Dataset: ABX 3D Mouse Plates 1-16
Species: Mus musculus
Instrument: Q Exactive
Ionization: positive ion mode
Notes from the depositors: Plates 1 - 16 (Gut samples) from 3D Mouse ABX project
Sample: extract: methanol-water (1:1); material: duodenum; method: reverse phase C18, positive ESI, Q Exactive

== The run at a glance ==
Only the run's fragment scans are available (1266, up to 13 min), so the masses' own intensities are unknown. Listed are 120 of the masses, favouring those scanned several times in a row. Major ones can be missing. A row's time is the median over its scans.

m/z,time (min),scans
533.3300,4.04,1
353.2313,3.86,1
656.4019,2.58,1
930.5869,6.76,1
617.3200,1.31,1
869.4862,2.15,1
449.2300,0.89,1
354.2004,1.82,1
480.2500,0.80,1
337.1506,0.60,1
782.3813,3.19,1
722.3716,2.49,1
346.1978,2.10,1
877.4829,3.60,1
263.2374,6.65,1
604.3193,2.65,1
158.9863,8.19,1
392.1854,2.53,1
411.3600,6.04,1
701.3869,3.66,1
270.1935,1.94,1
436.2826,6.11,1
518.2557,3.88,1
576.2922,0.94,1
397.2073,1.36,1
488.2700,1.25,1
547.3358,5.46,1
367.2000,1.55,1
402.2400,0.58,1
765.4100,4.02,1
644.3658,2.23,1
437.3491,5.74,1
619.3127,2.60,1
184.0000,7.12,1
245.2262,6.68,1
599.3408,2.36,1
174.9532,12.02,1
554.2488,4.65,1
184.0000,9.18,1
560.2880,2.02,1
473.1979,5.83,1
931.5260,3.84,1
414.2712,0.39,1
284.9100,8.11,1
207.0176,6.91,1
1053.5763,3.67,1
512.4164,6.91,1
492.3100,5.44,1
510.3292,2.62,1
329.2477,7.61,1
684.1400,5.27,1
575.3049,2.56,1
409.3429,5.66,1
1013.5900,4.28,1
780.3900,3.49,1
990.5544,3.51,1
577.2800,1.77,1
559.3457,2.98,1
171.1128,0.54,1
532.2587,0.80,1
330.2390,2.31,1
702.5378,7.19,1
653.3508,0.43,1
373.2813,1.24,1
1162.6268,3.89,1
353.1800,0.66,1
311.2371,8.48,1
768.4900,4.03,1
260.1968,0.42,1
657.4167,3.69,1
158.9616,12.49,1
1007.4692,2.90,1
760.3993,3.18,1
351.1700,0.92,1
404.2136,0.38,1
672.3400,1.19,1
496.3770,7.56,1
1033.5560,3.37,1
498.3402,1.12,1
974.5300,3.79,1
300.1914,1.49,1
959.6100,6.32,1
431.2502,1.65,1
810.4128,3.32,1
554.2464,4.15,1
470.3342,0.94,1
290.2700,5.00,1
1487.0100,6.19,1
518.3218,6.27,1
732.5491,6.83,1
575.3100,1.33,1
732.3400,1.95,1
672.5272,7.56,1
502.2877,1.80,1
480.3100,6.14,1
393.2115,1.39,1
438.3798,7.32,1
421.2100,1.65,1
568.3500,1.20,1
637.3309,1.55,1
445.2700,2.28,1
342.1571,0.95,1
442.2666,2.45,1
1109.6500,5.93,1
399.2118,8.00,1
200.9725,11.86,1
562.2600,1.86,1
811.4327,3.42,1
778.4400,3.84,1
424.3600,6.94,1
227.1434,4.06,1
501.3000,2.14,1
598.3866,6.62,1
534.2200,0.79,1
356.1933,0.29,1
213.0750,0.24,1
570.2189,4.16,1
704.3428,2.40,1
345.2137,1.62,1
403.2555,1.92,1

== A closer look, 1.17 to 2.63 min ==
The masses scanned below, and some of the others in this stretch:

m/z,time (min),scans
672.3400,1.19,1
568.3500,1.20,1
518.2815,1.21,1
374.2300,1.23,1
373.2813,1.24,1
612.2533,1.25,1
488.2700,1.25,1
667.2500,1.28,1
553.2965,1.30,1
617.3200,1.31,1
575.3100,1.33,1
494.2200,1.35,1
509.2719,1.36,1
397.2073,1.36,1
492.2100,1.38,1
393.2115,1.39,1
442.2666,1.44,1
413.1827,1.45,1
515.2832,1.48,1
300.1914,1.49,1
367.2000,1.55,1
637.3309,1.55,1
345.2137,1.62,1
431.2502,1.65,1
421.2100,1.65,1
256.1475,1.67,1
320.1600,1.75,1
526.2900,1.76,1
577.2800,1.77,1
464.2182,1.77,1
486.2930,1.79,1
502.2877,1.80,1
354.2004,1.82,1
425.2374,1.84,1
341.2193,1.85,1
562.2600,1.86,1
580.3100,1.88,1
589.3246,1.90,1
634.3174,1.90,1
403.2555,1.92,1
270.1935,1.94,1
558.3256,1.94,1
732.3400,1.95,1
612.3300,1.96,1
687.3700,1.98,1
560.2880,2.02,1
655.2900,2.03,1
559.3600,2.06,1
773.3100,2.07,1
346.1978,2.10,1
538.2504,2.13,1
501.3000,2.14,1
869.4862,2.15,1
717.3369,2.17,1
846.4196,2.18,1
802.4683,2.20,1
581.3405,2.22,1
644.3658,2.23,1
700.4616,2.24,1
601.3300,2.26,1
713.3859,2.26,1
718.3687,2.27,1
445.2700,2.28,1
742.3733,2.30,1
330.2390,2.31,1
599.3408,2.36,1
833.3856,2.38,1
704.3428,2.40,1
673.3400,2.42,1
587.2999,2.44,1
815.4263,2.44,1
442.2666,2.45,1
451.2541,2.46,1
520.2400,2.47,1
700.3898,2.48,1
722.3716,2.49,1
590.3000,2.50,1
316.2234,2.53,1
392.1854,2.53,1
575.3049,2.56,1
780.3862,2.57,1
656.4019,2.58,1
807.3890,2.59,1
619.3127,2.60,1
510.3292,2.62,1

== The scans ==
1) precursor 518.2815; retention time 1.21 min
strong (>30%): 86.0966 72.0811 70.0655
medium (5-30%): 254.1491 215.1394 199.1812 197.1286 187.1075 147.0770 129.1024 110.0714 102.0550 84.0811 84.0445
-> Best ion formula, uncertain: C22H40N5O9+. This ion alone may not settle the call.
Peak assignments: 215.1394: C10H19N2O3+ | 199.1812: C11H23N2O+ | 197.1286: C10H17N2O2+ | 187.1075: C8H15N2O3+ | 147.0770: C5H11N2O3+ | 110.0714: C5H8N3+ | 102.0550: C4H8NO2+ | 86.0966: C5H12N+ | 84.0811: C5H10N+ | 84.0445: C4H6NO+ | 72.0811: C4H10N+ | 70.0655: C4H8N+

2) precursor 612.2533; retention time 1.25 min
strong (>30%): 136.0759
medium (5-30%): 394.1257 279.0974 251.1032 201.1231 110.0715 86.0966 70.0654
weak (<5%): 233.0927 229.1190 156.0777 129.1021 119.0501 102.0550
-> Small ions: 136.0759 C8H10NO+, 110.0715 C5H8N3+, 86.0966 C5H12N+, 70.0654 C4H8N+.

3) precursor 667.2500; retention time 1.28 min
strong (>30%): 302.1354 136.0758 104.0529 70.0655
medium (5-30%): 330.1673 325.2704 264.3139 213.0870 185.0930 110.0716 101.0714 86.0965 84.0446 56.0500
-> Small ions: 136.0758 C8H10NO+, 110.0716 C5H8N3+, 101.0714 C4H9N2O+, 86.0965 C5H12N+, 84.0446 C4H6NO+, 70.0655 C4H8N+, 56.0500 C3H6N+.

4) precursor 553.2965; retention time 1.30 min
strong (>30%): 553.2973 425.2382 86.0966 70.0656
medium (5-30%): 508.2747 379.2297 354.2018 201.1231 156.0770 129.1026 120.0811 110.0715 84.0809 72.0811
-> C23H42N6NaO8+; most likely C23H42N6O8 as [M+Na]+. No structure assigned. This scan alone may not settle the call.
Peak assignments: 553.2973: C23H42N6NaO8+ (precursor) | 508.2747: C22H39N5NaO7+ | 425.2382: C18H34N4NaO6+ | 201.1231: C9H17N2O3+ | 156.0770: C6H10N3O2+ | 120.0811: C8H10N+ | 110.0715: C5H8N3+ | 86.0966: C5H12N+ | 84.0809: C5H10N+ | 72.0811: C4H10N+ | 70.0656: C4H8N+

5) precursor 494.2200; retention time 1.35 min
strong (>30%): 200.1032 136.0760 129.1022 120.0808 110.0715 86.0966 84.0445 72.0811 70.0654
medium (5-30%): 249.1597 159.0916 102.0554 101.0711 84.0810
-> Best ion formula, uncertain: C20H33N5NaO8+. This ion alone may not settle the call.
Peak assignments: 249.1597: C14H21N2O2+ | 200.1032: C8H14N3O3+ | 159.0916: C10H11N2+ | 136.0760: C8H10NO+ | 120.0808: C8H10N+ | 110.0715: C5H8N3+ | 102.0554: C4H8NO2+ | 101.0711: C4H9N2O+ | 86.0966: C5H12N+ | 84.0810: C5H10N+ | 84.0445: C4H6NO+ | 72.0811: C4H10N+ | 70.0654: C4H8N+

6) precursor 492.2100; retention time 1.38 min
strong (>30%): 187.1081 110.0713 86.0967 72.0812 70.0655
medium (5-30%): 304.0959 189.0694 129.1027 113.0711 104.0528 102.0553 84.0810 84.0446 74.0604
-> Best ion formula, uncertain: C22H30N5O8+. This ion alone may not settle the call.
Peak assignments: 304.0959: C16H16O6+• | 189.0694: C15H9+ | 187.1081: C8H15N2O3+ | 113.0711: C5H9N2O+ | 110.0713: C5H8N3+ | 102.0553: C4H8NO2+ | 86.0967: C5H12N+ | 84.0810: C5H10N+ | 84.0446: C4H6NO+ | 74.0604: C3H8NO+ | 72.0812: C4H10N+ | 70.0655: C4H8N+

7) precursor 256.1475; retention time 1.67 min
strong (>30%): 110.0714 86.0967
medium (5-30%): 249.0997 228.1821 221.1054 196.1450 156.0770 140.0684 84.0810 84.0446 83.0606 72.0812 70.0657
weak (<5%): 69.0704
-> Candidate ion formulas, none certain: C12H22N3OS+ 0.22. Small ions: 110.0714 C5H8N3+, 86.0967 C5H12N+, 84.0810 C5H10N+, 84.0446 C4H6NO+, 83.0606 C4H7N2+, 72.0812 C4H10N+, 70.0657 C4H8N+.

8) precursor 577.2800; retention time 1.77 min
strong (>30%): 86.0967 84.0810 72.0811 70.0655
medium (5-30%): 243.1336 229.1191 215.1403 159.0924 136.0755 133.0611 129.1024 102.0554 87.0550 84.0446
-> Small ions: 159.0924 C10H11N2+, 102.0554 C4H8NO2+, 87.0550 C3H7N2O+, 86.0967 C5H12N+, 84.0810 C5H10N+, 84.0446 C4H6NO+, 72.0811 C4H10N+, 70.0655 C4H8N+.

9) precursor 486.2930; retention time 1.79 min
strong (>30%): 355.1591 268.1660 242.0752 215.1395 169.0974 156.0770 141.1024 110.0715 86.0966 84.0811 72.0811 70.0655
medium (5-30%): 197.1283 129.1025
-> Best ion formula, uncertain: C22H40N5O7+.
Peak assignments: 268.1660: C13H22N3O3+ | 215.1395: C10H19N2O3+ | 197.1283: C10H17N2O2+ | 169.0974: C8H13N2O2+ | 156.0770: C6H10N3O2+ | 141.1024: C7H13N2O+ | 110.0715: C5H8N3+ | 86.0966: C5H12N+ | 84.0811: C5H10N+ | 72.0811: C4H10N+ | 70.0655: C4H8N+

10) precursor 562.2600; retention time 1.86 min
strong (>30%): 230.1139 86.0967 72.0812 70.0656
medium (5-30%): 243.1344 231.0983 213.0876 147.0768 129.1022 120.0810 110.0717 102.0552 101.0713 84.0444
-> Candidate ion formulas, none certain: C24H40N3O12+ 0.22. Small ions: 147.0768 C5H11N2O3+, 120.0810 C8H10N+, 110.0717 C5H8N3+, 102.0552 C4H8NO2+, 101.0713 C4H9N2O+, 86.0967 C5H12N+, 84.0444 C4H6NO+, 72.0812 C4H10N+, 70.0656 C4H8N+.

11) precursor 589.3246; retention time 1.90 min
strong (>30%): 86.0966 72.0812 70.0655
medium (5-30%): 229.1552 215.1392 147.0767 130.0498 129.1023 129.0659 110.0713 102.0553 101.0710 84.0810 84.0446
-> Small ions: 147.0767 C5H11N2O3+, 130.0498 C5H8NO3+, 129.0659 C5H9N2O2+, 110.0713 C5H8N3+, 102.0553 C4H8NO2+, 101.0710 C4H9N2O+, 86.0966 C5H12N+, 84.0810 C5H10N+, 84.0446 C4H6NO+, 72.0812 C4H10N+, 70.0655 C4H8N+.

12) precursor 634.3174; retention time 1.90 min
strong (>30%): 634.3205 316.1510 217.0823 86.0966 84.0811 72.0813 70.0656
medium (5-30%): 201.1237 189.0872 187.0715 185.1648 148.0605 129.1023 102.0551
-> Best ion formula, uncertain: C27H45N7NaO9+. This ion alone may not settle the call.
Peak assignments: 634.3205: C27H45N7NaO9+ (precursor) | 217.0823: C8H13N2O5+ | 201.1237: C9H17N2O3+ | 185.1648: C10H21N2O+ | 102.0551: C4H8NO2+ | 86.0966: C5H12N+ | 84.0811: C5H10N+ | 72.0813: C4H10N+ | 70.0656: C4H8N+

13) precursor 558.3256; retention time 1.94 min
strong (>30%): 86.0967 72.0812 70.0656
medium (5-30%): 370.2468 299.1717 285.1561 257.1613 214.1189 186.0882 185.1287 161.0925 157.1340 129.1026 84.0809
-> Small ions: 161.0925 C6H13N2O3+, 157.1340 C8H17N2O+, 86.0967 C5H12N+, 84.0809 C5H10N+, 72.0812 C4H10N+, 70.0656 C4H8N+.

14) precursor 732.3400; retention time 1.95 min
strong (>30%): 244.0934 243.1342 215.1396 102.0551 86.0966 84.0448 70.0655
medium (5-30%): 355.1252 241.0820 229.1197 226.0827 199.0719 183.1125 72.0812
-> Best ion formula, uncertain: C30H50N7O14+.
Peak assignments: 244.0934: C9H14N3O5+ | 243.1342: C11H19N2O4+ | 241.0820: C10H13N2O5+ | 226.0827: C9H12N3O4+ | 215.1396: C10H19N2O3+ | 199.0719: C8H11N2O4+ | 183.1125: C9H15N2O2+ | 102.0551: C4H8NO2+ | 86.0966: C5H12N+ | 84.0448: C4H6NO+ | 72.0812: C4H10N+ | 70.0655: C4H8N+

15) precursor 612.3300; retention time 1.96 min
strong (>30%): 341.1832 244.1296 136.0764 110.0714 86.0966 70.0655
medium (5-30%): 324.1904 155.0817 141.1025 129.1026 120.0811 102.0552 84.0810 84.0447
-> Small ions: 155.0817 C7H11N2O2+, 141.1025 C7H13N2O+, 136.0764 C8H10NO+, 120.0811 C8H10N+, 110.0714 C5H8N3+, 102.0552 C4H8NO2+, 86.0966 C5H12N+, 84.0810 C5H10N+, 84.0447 C4H6NO+, 70.0655 C4H8N+.

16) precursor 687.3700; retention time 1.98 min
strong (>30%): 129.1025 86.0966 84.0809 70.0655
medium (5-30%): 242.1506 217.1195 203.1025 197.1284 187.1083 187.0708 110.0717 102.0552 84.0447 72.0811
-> Small ions: 110.0717 C5H8N3+, 102.0552 C4H8NO2+, 86.0966 C5H12N+, 84.0809 C5H10N+, 84.0447 C4H6NO+, 72.0811 C4H10N+, 70.0655 C4H8N+.

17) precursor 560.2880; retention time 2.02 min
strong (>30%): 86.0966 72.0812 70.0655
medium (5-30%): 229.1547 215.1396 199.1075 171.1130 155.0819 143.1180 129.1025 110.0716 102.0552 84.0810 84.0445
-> Small ions: 171.1130 C8H15N2O2+, 155.0819 C7H11N2O2+, 143.1180 C7H15N2O+, 110.0716 C5H8N3+, 102.0552 C4H8NO2+, 86.0966 C5H12N+, 84.0810 C5H10N+, 84.0445 C4H6NO+, 72.0812 C4H10N+, 70.0655 C4H8N+.

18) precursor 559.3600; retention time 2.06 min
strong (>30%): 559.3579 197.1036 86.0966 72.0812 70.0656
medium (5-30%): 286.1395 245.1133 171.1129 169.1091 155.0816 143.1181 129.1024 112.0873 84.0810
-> Candidate ion formulas, none certain: C29H47N6O5+ 0.08. Small ions: 155.0816 C7H11N2O2+, 143.1181 C7H15N2O+, 112.0873 C5H10N3+, 86.0966 C5H12N+, 84.0810 C5H10N+, 72.0812 C4H10N+, 70.0656 C4H8N+.

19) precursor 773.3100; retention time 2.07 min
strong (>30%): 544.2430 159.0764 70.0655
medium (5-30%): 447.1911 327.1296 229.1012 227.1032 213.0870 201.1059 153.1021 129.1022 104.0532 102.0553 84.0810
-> Small ions: 159.0764 C6H11N2O3+, 102.0553 C4H8NO2+, 84.0810 C5H10N+, 70.0655 C4H8N+.

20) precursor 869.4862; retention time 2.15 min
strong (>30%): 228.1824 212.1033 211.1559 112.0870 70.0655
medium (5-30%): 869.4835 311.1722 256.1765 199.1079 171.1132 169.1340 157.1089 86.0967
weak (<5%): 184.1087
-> Small ions: 171.1132 C8H15N2O2+, 169.1340 C9H17N2O+, 112.0870 C5H10N3+, 86.0967 C5H12N+, 70.0655 C4H8N+.

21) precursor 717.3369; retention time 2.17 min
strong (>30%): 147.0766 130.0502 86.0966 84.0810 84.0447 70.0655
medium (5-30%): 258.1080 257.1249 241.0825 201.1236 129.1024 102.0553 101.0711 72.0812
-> Small ions: 147.0766 C5H11N2O3+, 130.0502 C5H8NO3+, 102.0553 C4H8NO2+, 101.0711 C4H9N2O+, 86.0966 C5H12N+, 84.0810 C5H10N+, 84.0447 C4H6NO+, 72.0812 C4H10N+, 70.0655 C4H8N+.

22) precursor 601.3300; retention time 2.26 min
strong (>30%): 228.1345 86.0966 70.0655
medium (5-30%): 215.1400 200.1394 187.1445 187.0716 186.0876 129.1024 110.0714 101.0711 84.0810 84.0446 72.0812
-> Best ion formula, uncertain: C25H45N8O9+. This ion alone may not settle the call.
Peak assignments: 228.1345: C10H18N3O3+ | 215.1400: C10H19N2O3+ | 200.1394: C9H18N3O2+ | 187.1445: C9H19N2O2+ | 187.0716: C7H11N2O4+ | 186.0876: C7H12N3O3+ | 110.0714: C5H8N3+ | 101.0711: C4H9N2O+ | 86.0966: C5H12N+ | 84.0810: C5H10N+ | 84.0446: C4H6NO+ | 72.0812: C4H10N+ | 70.0655: C4H8N+

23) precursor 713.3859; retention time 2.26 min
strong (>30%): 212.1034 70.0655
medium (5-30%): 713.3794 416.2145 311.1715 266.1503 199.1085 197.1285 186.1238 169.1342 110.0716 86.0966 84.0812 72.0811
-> Best ion formula, uncertain: C31H53N8O11+.
Peak assignments: 713.3794: C31H53N8O11+ (precursor) | 266.1503: C13H20N3O3+ | 212.1034: C9H14N3O3+ | 199.1085: C9H15N2O3+ | 197.1285: C10H17N2O2+ | 186.1238: C8H16N3O2+ | 169.1342: C9H17N2O+ | 110.0716: C5H8N3+ | 86.0966: C5H12N+ | 84.0812: C5H10N+ | 72.0811: C4H10N+ | 70.0655: C4H8N+

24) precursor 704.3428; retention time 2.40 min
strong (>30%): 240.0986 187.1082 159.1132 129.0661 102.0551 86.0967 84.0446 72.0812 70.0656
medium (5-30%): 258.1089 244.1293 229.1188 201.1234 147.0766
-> Candidate ion formulas, none certain: C32H54N3O12S+ 0.19. Small ions: 159.1132 C7H15N2O2+, 147.0766 C5H11N2O3+, 129.0661 C5H9N2O2+, 102.0551 C4H8NO2+, 86.0967 C5H12N+, 84.0446 C4H6NO+, 72.0812 C4H10N+, 70.0656 C4H8N+.

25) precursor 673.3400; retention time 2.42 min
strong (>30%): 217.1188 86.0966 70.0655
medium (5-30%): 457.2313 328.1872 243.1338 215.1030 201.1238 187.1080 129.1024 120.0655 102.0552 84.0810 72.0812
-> Best ion formula, uncertain: C29H49N6O12+.
Peak assignments: 328.1872: C15H26N3O5+ | 243.1338: C11H19N2O4+ | 217.1188: C9H17N2O4+ | 215.1030: C9H15N2O4+ | 201.1238: C9H17N2O3+ | 187.1080: C8H15N2O3+ | 120.0655: C4H10NO3+ | 102.0552: C4H8NO2+ | 86.0966: C5H12N+ | 84.0810: C5H10N+ | 72.0812: C4H10N+ | 70.0655: C4H8N+

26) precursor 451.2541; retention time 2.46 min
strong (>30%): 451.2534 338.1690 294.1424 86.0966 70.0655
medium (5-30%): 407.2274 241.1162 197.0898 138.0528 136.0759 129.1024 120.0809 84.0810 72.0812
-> Best ion formula, uncertain: C20H36N4NaO6+.
Peak assignments: 451.2534: C20H36N4NaO6+ (precursor) | 407.2274: C18H32N4NaO5+ | 338.1690: C14H25N3NaO5+ | 294.1424: C12H21N3NaO4+ | 241.1162: C9H18N2NaO4+ | 197.0898: C7H14N2NaO3+ | 138.0528: C5H9NNaO2+ | 136.0759: C8H10NO+ | 120.0809: C8H10N+ | 86.0966: C5H12N+ | 84.0810: C5H10N+ | 72.0812: C4H10N+ | 70.0655: C4H8N+

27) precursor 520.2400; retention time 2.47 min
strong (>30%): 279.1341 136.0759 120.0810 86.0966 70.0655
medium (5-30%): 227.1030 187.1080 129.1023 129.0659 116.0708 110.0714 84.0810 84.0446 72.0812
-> Best ion formula, uncertain: C24H34N5O8+. This ion alone may not settle the call.
Peak assignments: 279.1341: C14H19N2O4+ | 227.1030: C10H15N2O4+ | 187.1080: C8H15N2O3+ | 136.0759: C8H10NO+ | 129.0659: C5H9N2O2+ | 120.0810: C8H10N+ | 116.0708: C5H10NO2+ | 110.0714: C5H8N3+ | 86.0966: C5H12N+ | 84.0810: C5H10N+ | 84.0446: C4H6NO+ | 72.0812: C4H10N+ | 70.0655: C4H8N+

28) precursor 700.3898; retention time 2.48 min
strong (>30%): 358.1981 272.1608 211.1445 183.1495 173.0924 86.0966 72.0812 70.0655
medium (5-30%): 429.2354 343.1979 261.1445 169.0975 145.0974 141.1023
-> C31H54N7O11+; most likely C31H53N7O11 as [M+H]+. No structure assigned.
Chance of each structure for C31H53N7O11 [M+H]+: CC(C)CC(NC(=O)C1CCCN1C(=O)C(C)NC(=O)C(NC(=O)C(C)NC(=O)C(N)C(C)O)C(C)C)C(=O)NC(CCC(=O)O)C(=O)O (in silico) (13%) | none of these (87%)
Peak assignments: 272.1608: C12H22N3O4+ | 261.1445: C11H21N2O5+ | 211.1445: C11H19N2O2+ | 183.1495: C10H19N2O+ | 173.0924: C7H13N2O3+ | 169.0975: C8H13N2O2+ | 145.0974: C6H13N2O2+ | 141.1023: C7H13N2O+ | 86.0966: C5H12N+ | 72.0812: C4H10N+ | 70.0655: C4H8N+

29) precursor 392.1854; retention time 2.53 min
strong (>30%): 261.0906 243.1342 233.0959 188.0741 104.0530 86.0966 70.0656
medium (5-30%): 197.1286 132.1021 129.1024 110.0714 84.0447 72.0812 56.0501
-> [M+H]+ of C16H29N3O6S; a weak lead is Met-Glu-Leu, CSCCC(N)C(=O)NC(CCC(=O)O)C(=O)NC(CC(C)C)C(=O)O or something close to it.
Chance of each structure for C16H29N3O6S [M+H]+: Met-Glu-Leu, CSCCC(N)C(=O)NC(CCC(=O)O)C(=O)NC(CC(C)C)C(=O)O (8%) | Met-Glu-Ile, CCC(C)C(NC(=O)C(CCC(=O)O)NC(=O)C(N)CCSC)C(=O)O (6%) | none of these (86%)
Peak assignments: 261.0906: C10H17N2O4S+ | 243.1342: C11H19N2O4+ | 233.0959: C9H17N2O3S+ | 197.1286: C10H17N2O2+ | 188.0741: C8H14NO2S+ | 132.1021: C6H14NO2+ | 110.0714: C5H8N3+ | 104.0530: C4H10NS+ | 86.0966: C5H12N+ | 84.0447: C4H6NO+ | 72.0812: C4H10N+ | 70.0656: C4H8N+ | 56.0501: C3H6N+

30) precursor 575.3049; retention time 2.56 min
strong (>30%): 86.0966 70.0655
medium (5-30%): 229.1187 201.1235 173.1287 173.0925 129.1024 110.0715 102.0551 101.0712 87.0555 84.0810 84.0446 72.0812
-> Candidate ion formulas, none certain: C24H43N6O10+ 0.10. Small ions: 173.1287 C8H17N2O2+, 173.0925 C7H13N2O3+, 110.0715 C5H8N3+, 102.0551 C4H8NO2+, 101.0712 C4H9N2O+, 87.0555 C3H7N2O+, 86.0966 C5H12N+, 84.0810 C5H10N+, 84.0446 C4H6NO+, 72.0812 C4H10N+, 70.0655 C4H8N+.

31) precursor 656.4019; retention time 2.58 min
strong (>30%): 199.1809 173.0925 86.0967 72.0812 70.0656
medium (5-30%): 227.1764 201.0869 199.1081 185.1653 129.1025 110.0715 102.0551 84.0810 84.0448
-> Small ions: 173.0925 C7H13N2O3+, 110.0715 C5H8N3+, 102.0551 C4H8NO2+, 86.0967 C5H12N+, 84.0810 C5H10N+, 84.0448 C4H6NO+, 72.0812 C4H10N+, 70.0656 C4H8N+.

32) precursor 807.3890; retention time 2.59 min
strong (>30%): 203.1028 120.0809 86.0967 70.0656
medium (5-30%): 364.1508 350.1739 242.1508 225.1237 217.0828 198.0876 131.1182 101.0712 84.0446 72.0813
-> Small ions: 131.1182 C6H15N2O+, 120.0809 C8H10N+, 101.0712 C4H9N2O+, 86.0967 C5H12N+, 84.0446 C4H6NO+, 72.0813 C4H10N+, 70.0656 C4H8N+.

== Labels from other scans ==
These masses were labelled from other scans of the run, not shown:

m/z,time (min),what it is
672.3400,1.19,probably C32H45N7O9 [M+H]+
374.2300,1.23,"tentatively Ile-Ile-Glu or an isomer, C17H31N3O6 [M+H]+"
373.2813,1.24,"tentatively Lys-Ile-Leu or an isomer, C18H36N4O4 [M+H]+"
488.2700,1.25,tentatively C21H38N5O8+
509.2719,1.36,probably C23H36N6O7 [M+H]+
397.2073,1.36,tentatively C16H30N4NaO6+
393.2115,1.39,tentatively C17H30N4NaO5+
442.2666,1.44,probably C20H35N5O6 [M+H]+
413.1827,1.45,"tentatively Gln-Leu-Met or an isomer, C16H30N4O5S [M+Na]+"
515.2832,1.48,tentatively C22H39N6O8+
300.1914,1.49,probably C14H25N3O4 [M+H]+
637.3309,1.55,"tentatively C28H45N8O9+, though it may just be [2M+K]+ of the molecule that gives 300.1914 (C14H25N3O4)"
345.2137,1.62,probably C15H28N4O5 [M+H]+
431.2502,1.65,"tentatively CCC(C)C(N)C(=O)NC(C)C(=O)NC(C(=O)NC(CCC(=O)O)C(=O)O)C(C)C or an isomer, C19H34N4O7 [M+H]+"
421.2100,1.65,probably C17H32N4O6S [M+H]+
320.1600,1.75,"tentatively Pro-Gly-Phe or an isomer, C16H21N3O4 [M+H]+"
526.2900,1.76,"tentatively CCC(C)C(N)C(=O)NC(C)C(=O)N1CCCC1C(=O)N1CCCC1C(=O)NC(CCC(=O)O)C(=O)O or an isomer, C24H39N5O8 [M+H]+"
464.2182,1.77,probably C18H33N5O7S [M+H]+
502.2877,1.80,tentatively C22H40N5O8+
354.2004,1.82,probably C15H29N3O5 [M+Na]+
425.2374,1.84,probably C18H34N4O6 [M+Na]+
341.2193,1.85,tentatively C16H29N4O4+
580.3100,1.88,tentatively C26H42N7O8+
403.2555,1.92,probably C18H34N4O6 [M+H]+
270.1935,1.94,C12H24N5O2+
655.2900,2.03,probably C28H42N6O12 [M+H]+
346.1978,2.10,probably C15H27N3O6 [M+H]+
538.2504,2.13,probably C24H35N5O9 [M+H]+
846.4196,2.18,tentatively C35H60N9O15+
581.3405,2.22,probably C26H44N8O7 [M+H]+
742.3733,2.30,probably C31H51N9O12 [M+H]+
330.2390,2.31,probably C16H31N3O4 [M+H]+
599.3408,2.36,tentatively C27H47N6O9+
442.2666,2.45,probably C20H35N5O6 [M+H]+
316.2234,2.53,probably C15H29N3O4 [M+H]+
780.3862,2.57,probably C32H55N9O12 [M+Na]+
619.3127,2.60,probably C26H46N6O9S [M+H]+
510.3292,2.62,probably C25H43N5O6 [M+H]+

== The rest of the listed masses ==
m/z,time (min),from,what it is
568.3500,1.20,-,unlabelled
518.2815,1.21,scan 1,tentatively C22H40N5O9+
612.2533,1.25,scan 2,unlabelled
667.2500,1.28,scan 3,unlabelled
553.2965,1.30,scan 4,probably C23H42N6O8 [M+Na]+
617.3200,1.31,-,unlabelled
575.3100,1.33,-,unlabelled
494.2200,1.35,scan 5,tentatively C20H33N5NaO8+
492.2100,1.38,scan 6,tentatively C22H30N5O8+
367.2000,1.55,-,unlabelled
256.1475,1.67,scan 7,unlabelled
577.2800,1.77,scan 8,unlabelled
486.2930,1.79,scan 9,tentatively C22H40N5O7+
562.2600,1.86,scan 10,unlabelled
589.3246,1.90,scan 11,unlabelled
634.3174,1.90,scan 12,tentatively C27H45N7NaO9+
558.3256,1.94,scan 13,unlabelled
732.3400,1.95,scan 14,tentatively C30H50N7O14+
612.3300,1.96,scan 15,unlabelled
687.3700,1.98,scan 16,unlabelled
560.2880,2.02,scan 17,unlabelled
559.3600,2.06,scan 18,unlabelled
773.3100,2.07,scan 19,unlabelled
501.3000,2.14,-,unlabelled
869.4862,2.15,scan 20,unlabelled
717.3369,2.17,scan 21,unlabelled
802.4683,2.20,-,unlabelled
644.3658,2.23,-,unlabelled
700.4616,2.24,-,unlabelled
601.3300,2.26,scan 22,tentatively C25H45N8O9+
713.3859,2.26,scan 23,tentatively C31H53N8O11+
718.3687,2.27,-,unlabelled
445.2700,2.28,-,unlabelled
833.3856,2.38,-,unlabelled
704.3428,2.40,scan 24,unlabelled
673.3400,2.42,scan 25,tentatively C29H49N6O12+
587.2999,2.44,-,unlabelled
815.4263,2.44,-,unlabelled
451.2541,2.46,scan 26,tentatively C20H36N4NaO6+
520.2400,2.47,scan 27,tentatively C24H34N5O8+
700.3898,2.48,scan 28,probably C31H53N7O11 [M+H]+
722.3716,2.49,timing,probably [M+Na]+ of the molecule that gives 700.3898 (C31H53N7O11)
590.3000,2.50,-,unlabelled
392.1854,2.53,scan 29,"tentatively Met-Glu-Leu or an isomer, C16H29N3O6S [M+H]+"
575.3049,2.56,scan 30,unlabelled
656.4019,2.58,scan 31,unlabelled
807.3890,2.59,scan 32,unlabelled

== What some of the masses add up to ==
- At 2.48 min, 2 masses probably come from one molecule, C31H53N7O11: 700.3898 [M+H]+ and 722.3716 [M+Na]+.